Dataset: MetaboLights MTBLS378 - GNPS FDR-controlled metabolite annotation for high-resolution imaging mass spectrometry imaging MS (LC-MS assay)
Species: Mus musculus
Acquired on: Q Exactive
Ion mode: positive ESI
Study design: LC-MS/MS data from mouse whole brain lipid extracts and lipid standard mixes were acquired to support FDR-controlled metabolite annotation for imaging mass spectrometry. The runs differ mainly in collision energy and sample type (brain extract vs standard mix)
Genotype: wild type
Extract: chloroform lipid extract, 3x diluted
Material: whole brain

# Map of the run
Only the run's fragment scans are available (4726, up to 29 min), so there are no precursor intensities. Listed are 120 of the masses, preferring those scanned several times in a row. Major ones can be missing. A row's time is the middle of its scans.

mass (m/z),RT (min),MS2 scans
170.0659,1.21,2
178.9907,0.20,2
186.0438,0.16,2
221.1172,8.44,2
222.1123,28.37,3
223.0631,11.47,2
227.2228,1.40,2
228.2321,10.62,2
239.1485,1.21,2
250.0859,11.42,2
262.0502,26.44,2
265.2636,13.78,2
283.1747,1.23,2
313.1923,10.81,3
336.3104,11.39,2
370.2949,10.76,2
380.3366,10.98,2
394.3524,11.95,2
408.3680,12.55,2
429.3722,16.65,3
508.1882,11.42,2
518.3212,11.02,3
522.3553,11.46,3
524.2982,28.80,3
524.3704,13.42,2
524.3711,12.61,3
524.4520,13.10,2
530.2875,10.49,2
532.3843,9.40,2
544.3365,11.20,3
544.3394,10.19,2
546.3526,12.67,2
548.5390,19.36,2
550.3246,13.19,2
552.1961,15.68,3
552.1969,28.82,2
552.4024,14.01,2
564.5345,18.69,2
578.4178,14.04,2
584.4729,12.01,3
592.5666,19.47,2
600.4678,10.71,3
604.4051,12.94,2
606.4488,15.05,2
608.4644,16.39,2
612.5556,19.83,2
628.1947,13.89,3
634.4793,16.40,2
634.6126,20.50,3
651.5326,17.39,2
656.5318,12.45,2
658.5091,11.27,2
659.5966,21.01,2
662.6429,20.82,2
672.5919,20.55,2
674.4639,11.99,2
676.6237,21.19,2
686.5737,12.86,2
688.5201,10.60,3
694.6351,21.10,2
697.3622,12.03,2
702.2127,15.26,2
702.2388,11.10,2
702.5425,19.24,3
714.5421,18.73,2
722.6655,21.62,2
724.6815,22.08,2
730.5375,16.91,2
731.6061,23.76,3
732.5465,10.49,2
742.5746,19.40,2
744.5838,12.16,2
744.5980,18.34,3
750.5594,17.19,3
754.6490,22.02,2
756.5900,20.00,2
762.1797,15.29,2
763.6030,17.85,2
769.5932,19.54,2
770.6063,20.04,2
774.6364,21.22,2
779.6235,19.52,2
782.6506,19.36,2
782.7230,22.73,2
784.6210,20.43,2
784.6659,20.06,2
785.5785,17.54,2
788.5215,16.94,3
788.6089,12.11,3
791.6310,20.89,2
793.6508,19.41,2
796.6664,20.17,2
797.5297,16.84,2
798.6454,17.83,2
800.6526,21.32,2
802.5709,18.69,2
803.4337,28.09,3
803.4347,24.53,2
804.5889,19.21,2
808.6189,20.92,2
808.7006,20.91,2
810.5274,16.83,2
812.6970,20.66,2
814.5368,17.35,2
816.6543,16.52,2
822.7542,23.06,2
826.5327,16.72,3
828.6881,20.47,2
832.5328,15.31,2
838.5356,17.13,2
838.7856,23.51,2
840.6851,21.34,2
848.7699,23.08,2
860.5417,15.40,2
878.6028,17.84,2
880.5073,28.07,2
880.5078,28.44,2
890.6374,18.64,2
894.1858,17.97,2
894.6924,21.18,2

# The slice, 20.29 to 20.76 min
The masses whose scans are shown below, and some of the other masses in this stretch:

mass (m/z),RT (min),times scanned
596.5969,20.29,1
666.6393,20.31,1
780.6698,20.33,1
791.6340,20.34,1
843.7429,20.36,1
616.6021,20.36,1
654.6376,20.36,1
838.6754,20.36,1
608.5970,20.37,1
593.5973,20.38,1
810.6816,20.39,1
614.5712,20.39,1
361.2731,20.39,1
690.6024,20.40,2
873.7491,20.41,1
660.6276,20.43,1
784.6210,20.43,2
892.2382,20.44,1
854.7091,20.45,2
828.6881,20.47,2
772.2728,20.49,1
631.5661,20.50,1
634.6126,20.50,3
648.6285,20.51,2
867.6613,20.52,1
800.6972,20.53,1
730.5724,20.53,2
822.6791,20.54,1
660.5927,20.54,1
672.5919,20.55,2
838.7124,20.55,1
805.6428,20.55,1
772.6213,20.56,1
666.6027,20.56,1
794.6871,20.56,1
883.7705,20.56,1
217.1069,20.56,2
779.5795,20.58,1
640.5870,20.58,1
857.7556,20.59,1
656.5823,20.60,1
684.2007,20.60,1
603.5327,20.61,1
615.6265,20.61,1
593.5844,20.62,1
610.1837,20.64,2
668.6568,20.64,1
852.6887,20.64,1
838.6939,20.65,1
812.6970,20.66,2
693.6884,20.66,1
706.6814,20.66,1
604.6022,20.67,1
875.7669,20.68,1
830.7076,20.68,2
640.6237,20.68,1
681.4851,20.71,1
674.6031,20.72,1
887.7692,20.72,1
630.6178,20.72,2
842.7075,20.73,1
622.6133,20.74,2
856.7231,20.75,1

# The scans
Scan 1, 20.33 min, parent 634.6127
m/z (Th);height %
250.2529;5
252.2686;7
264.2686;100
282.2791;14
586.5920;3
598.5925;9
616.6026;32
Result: [M+H]+ of Cer 18:1;O2/23:1, C41H79NO3 (rule-based lipid annotation).
Annotated peaks:
- 250.2529 C17H32N+
- 252.2686 C17H34N+
- 264.2686 C18H34N+
- 282.2791 C18H36NO+
- 598.5925 C41H76NO+ loss of 2 H2O
- 616.6026 C41H78NO2+ loss of H2O

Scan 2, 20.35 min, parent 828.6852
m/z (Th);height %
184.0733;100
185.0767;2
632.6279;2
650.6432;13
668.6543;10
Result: ether phosphatidylcholine; PC O-40:2; C48H94NO7P; [M+H]+.
Annotated peaks:
- 650.6432 C42H84NO3+
- 668.6543 C42H86NO4+

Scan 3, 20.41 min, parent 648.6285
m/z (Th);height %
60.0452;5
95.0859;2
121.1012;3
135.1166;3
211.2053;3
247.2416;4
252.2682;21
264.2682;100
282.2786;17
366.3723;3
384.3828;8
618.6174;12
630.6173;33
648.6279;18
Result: [M+H]+ of Cer 18:1;O2/24:1, C42H81NO3 (rule-based lipid annotation). Double-bond positions are not determined.
Annotated peaks:
- 60.0452 C2H6NO+
- 247.2416 C18H31+
- 252.2682 C17H34N+
- 264.2682 C18H34N+
- 282.2786 C18H36NO+
- 384.3828 C24H50NO2+
- 618.6174 C41H80NO2+ loss of CH2O
- 630.6173 C42H80NO2+ loss of H2O
- 648.6279 C42H82NO3+ precursor

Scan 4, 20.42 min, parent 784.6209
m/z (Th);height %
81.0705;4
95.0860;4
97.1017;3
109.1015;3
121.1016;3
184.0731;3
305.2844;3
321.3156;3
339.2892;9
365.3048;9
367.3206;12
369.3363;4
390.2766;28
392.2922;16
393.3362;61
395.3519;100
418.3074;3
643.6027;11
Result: C45H87NO7P+; most likely C45H86NO7P as [M+H]+. No structure assigned. Confidence 0.94. Likely class: Glycerophospholipids.
Annotated peaks:
- 95.0860 C7H11+
- 339.2892 C21H39O3+
- 365.3048 C23H41O3+
- 367.3206 C23H43O3+
- 390.2766 C20H41NO4P+
- 392.2922 C20H43NO4P+
- 393.3362 C25H45O3+
- 395.3519 C25H47O3+
- 643.6027 C43H79O3+

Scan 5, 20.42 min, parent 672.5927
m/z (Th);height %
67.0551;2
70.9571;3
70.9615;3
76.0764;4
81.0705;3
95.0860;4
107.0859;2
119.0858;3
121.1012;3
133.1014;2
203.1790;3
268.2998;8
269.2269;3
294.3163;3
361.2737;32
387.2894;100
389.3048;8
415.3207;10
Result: C43H78NO4+; most likely C43H74O4 as [M+NH4]+. No structure assigned. Confidence 0.93. Likely class: Glycerolipids.
Annotated peaks:
- 268.2998 C18H38N+
- 361.2737 C23H37O3+
- 387.2894 C25H39O3+
- 389.3048 C25H41O3+
- 415.3207 C27H43O3+

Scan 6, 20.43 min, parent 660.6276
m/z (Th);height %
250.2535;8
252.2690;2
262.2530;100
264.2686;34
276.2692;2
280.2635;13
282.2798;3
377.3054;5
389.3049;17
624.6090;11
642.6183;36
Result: [M+H]+ of Cer 43:3;O2, C43H81NO3 (rule-based lipid annotation). Sum composition; the individual chains are not resolved.
Annotated peaks:
- 250.2535 C17H32N+
- 262.2530 C18H32N+
- 264.2686 C18H34N+
- 280.2635 C18H34NO+
- 377.3054 C24H41O3+
- 624.6090 C43H78NO+ loss of 2 H2O
- 642.6183 C43H80NO2+ loss of H2O

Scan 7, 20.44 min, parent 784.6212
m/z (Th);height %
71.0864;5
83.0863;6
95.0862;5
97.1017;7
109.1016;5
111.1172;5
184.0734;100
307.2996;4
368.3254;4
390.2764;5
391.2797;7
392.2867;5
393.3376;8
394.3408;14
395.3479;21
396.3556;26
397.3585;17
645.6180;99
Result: Composition C45H87NO7P+; not identified further. Confidence 0.94.
Annotated peaks:
- 71.0864 C5H11+
- 83.0863 C6H11+
- 95.0862 C7H11+
- 97.1017 C7H13+
- 109.1016 C8H13+
- 111.1172 C8H15+
- 390.2764 C20H41NO4P+
- 393.3376 C25H45O3+
- 645.6180 C43H81O3+

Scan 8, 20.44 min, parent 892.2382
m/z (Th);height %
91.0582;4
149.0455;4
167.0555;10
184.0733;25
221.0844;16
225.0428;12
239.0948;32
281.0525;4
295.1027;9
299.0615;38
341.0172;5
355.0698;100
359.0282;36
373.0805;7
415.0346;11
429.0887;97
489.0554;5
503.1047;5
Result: Likely siloxane background ion. Confidence 0.95.

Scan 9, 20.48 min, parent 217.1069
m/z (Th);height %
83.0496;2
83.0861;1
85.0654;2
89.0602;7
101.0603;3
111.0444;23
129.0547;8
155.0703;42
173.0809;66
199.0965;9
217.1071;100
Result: Tentatively Lactone G (AA-DEG), O=C1CCCCC(=O)OCCOCCO1 (C10H16O5, [M+H]+). Confidence 0.62.
Chance of each structure for C10H16O5 [M+H]+:
- Lactone G (AA-DEG), O=C1CCCCC(=O)OCCOCCO1: 62%
- other: 38%
Annotated peaks:
- 89.0602 C4H9O2+
- 101.0603 C5H9O2+
- 111.0444 C6H7O2+
- 129.0547 C6H9O3+ loss of C4H8O2
- 155.0703 C8H11O3+ loss of C2H6O2
- 173.0809 C8H13O4+ loss of C2H4O
- 199.0965 C10H15O4+ loss of H2O
- 217.1071 C10H17O5+ precursor

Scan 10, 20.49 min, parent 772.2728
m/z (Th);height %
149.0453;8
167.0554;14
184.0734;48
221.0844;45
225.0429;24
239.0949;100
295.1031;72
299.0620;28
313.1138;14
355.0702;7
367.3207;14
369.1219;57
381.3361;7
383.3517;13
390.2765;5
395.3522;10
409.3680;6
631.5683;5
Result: Likely siloxane background ion. This scan alone may not settle the call. Confidence 0.93.

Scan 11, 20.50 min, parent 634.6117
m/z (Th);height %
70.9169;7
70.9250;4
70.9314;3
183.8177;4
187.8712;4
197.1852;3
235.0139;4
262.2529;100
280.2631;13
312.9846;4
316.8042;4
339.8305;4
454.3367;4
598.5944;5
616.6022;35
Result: Ion formula probably C41H80NO3+. This scan alone may not settle the call. Confidence 0.66.
Annotated peaks:
- 262.2529 C18H32N+
- 280.2631 C18H34NO+
- 598.5944 C41H76NO+ loss of 2 H2O
- 616.6022 C41H78NO2+ loss of H2O

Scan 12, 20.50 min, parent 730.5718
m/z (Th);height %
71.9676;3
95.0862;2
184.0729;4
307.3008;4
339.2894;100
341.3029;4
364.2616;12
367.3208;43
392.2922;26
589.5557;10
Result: C41H81NO7P+; most likely C41H80NO7P as [M+H]+. No structure assigned. Confidence 0.94. Likely class: Glycerophospholipids.
Annotated peaks:
- 307.3008 C21H39O+
- 339.2894 C21H39O3+
- 364.2616 C18H39NO4P+
- 367.3208 C23H43O3+
- 392.2922 C20H43NO4P+
- 589.5557 C39H73O3+

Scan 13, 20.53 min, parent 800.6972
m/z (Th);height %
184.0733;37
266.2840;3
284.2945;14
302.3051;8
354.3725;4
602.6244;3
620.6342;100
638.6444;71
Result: Precursor loses C6H10O5 to 638.6444, C6H12O6 to 620.6342.

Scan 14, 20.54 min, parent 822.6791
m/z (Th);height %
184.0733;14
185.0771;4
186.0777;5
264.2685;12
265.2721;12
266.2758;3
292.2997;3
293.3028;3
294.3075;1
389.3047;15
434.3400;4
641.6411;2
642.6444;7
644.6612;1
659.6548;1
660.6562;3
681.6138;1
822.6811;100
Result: The fragments point to hexosylceramide: HexCer 18:1;O2/25:2, C49H91NO8, [M+H]+. Double-bond positions are not determined.
Annotated peaks:
- 264.2685 C18H34N+
- 292.2997 C20H38N+
- 389.3047 C25H41O3+
- 434.3400 C30H44NO+
- 660.6562 C48H84+•
- 822.6811 C49H92NO8+ precursor

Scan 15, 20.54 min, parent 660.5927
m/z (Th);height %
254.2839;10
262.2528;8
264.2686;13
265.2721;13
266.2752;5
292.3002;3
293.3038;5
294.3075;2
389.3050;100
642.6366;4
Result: Ion formula probably C42H78NO4+.
Annotated peaks:
- 254.2839 C17H36N+
- 262.2528 C18H32N+
- 264.2686 C18H34N+
- 389.3050 C25H41O3+

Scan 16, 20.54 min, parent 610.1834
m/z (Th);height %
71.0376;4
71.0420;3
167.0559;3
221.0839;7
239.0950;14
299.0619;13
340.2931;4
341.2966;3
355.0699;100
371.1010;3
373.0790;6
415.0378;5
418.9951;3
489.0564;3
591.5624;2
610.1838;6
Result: Likely siloxane background ion. Confidence 0.95.

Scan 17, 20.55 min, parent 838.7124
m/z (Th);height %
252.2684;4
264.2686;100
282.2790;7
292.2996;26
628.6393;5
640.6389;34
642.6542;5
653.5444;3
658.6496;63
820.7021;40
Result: hexosylceramide; HexCer 18:1;O2/26:1; C50H95NO8; [M+H]+. Double-bond positions are not determined.
Annotated peaks:
- 252.2684 C17H34N+
- 264.2686 C18H34N+
- 282.2790 C18H36NO+
- 292.2996 C20H38N+
- 628.6393 C43H82NO+
- 640.6389 C44H82NO+
- 642.6542 C44H84NO+
- 658.6496 C44H84NO2+
- 820.7021 C50H94NO7+ loss of H2O

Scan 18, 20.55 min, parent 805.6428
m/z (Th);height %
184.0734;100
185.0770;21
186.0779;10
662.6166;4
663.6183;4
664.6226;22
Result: Ion formula probably C44H90N2O8P+. Another ion of the same compound would help confirm this. Confidence 0.55.
Annotated peaks:
- 664.6226 C42H82NO4+

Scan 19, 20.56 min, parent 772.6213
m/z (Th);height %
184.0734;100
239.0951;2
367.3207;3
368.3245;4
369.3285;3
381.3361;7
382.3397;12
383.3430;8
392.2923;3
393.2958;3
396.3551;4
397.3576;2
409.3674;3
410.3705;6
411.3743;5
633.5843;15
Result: [M+H]+ of PC O-36:2, C44H86NO7P (rule-based lipid annotation). Only the total of carbons and double bonds is known.
Annotated peaks:
- 381.3361 C24H45O3+
- 633.5843 C41H77O4+

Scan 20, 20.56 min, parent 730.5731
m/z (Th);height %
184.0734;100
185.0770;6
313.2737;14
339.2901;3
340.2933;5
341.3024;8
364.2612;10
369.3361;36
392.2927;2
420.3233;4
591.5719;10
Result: Composition C41H81NO7P+; not identified further. Confidence 0.97.
Annotated peaks:
- 313.2737 C19H37O3+
- 364.2612 C18H39NO4P+
- 369.3361 C23H45O3+
- 591.5719 C39H75O3+

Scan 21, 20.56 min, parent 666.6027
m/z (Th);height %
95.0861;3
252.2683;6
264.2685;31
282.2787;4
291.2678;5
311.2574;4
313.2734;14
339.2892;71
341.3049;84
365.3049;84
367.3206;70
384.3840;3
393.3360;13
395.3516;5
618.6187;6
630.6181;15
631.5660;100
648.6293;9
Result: Composition C41H80NO5+; not identified further. Confidence 1.00.
Annotated peaks:
- 252.2683 C17H34N+
- 264.2685 C18H34N+
- 282.2787 C18H36NO+
- 291.2678 C20H35O+
- 311.2574 C19H35O3+
- 313.2734 C19H37O3+
- 339.2892 C21H39O3+
- 341.3049 C21H41O3+
- 365.3049 C23H41O3+
- 367.3206 C23H43O3+
- 393.3360 C25H45O3+
- 395.3516 C25H47O3+
- 631.5660 C41H75O4+ loss of H2O + NH3

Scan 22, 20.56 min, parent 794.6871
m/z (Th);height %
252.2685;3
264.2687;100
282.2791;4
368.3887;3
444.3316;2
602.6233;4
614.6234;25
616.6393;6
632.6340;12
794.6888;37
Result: C48H92NO7+; most likely C48H93NO8 as [M+H-H2O]+. No structure assigned. Confidence 0.99. Likely class: Sphingolipids.
Annotated peaks:
- 264.2687 C18H34N+
- 282.2791 C18H36NO+
- 614.6234 C42H80NO+
- 616.6393 C42H82NO+
- 632.6340 C42H82NO2+
- 794.6888 C48H92NO7+ precursor

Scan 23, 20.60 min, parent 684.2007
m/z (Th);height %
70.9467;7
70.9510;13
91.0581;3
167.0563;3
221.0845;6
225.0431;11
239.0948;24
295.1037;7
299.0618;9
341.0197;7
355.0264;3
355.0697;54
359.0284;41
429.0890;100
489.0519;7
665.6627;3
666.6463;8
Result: Likely siloxane background ion. Confidence 0.95.

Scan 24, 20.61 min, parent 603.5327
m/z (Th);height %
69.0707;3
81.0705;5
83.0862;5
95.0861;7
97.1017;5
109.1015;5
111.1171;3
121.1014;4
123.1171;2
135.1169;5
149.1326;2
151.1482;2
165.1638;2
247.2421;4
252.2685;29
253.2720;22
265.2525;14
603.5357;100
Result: Ion formula probably C39H71O4+. This scan alone may not settle the call. Confidence 0.77.
Annotated peaks:
- 69.0707 C5H9+
- 81.0705 C6H9+
- 83.0862 C6H11+
- 95.0861 C7H11+
- 97.1017 C7H13+
- 109.1015 C8H13+
- 111.1171 C8H15+
- 121.1014 C9H13+
- 123.1171 C9H15+
- 135.1169 C10H15+
- 149.1326 C11H17+
- 151.1482 C11H19+
- 165.1638 C12H21+
- 247.2421 C18H31+
- 265.2525 C18H33O+
- 603.5357 C39H71O4+ precursor

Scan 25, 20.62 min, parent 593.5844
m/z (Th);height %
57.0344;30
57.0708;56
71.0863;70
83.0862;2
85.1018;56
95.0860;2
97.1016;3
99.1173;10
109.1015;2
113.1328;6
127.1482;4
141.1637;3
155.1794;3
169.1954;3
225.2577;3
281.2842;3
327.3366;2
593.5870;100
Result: Small ions: 127.1482 C9H19+, 113.1328 C8H17+, 99.1173 C7H15+, 85.1018 C6H13+.

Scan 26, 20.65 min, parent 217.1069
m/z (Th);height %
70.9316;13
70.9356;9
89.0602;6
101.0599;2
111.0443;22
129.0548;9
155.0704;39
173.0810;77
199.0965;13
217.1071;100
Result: Tentatively Lactone G (AA-DEG), O=C1CCCCC(=O)OCCOCCO1 (C10H16O5, [M+H]+). This scan alone may not settle the call. Confidence 0.58.
Chance of each structure for C10H16O5 [M+H]+:
- Lactone G (AA-DEG), O=C1CCCCC(=O)OCCOCCO1: 58%
- other: 42%
Annotated peaks:
- 89.0602 C4H9O2+
- 111.0443 C6H7O2+
- 129.0548 C6H9O3+ loss of C4H8O2
- 155.0704 C8H11O3+ loss of C2H6O2
- 173.0810 C8H13O4+ loss of C2H4O
- 199.0965 C10H15O4+ loss of H2O
- 217.1071 C10H17O5+ precursor

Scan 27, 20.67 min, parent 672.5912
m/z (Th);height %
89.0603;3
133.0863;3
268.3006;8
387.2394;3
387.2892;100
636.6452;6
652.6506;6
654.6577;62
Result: Ion formula probably C41H79NNaO4+. Another ion of the same compound would help confirm this.

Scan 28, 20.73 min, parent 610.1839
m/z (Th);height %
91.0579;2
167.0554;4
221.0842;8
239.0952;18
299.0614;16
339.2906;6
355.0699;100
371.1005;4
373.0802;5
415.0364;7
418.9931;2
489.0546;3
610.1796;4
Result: Likely siloxane background ion. Confidence 0.95.

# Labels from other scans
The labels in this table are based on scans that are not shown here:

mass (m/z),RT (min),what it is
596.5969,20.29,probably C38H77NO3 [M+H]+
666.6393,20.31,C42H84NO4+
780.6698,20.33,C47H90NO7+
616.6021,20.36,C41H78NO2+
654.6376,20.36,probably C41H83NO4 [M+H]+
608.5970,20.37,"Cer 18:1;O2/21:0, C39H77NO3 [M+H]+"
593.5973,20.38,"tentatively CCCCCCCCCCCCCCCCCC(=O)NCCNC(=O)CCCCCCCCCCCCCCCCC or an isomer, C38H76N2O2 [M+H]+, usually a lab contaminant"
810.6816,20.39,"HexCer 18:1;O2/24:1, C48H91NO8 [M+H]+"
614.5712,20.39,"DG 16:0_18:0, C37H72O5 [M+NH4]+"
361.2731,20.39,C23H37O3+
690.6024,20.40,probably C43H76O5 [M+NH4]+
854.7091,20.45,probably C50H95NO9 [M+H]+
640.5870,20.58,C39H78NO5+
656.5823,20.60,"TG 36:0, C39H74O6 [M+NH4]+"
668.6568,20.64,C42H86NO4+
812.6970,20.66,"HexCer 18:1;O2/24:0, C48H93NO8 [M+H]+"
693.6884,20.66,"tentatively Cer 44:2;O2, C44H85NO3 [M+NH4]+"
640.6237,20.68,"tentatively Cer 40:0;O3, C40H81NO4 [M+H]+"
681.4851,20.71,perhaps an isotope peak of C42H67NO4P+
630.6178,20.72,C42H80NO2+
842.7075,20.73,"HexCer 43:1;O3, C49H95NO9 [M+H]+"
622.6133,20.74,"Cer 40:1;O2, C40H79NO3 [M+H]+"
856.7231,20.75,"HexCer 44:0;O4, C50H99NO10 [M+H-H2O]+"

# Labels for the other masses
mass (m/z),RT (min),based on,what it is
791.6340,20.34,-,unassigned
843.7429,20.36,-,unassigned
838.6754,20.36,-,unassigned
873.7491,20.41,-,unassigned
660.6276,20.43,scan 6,"Cer 43:3;O2, C43H81NO3 [M+H]+"
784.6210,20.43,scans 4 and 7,probably C45H86NO7P [M+H]+
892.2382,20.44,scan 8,probably a siloxane background ion
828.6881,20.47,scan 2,"PC O-40:2, C48H94NO7P [M+H]+"
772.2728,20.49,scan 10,probably a siloxane background ion
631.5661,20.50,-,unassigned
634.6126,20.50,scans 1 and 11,"Cer 18:1;O2/23:1, C41H79NO3 [M+H]+"
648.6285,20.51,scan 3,"Cer 18:1;O2/24:1, C42H81NO3 [M+H]+"
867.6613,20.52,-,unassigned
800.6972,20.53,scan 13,unassigned
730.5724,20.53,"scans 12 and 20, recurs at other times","probably C41H80NO7P [M+H]+ (perhaps background, or a peak's tail)"
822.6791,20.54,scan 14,"HexCer 18:1;O2/25:2, C49H91NO8 [M+H]+"
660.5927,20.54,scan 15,tentatively C42H78NO4+
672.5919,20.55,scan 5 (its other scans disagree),probably C43H74O4 [M+NH4]+
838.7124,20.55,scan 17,"HexCer 18:1;O2/26:1, C50H95NO8 [M+H]+"
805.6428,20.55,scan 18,tentatively C44H90N2O8P+
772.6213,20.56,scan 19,"PC O-36:2, C44H86NO7P [M+H]+"
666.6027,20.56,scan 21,C41H80NO5+
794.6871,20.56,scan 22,probably C48H93NO8 [M+H-H2O]+
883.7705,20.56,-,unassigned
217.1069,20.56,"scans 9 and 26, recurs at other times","tentatively Lactone G (AA-DEG), C10H16O5 [M+H]+, usually a lab contaminant (perhaps background, or a peak's tail)"
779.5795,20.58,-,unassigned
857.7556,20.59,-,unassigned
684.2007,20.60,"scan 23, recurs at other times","probably a siloxane background ion (perhaps background, or a peak's tail)"
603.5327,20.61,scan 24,tentatively C39H71O4+
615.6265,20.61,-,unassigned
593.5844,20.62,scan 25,unassigned
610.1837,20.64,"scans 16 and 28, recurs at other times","probably a siloxane background ion (perhaps background, or a peak's tail)"
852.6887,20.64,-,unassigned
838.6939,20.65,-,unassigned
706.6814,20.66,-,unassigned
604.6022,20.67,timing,probably [M+H-H2O]+ of the molecule that gives 622.6133 (Cer 40:1;O2)
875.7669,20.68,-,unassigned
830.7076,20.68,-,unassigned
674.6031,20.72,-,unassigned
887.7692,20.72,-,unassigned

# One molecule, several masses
- At 20.74 min, 2 masses probably come from one molecule, Cer 40:1;O2 (C40H79NO3): 622.6133 [M+H]+ and 604.6022 [M+H-H2O]+.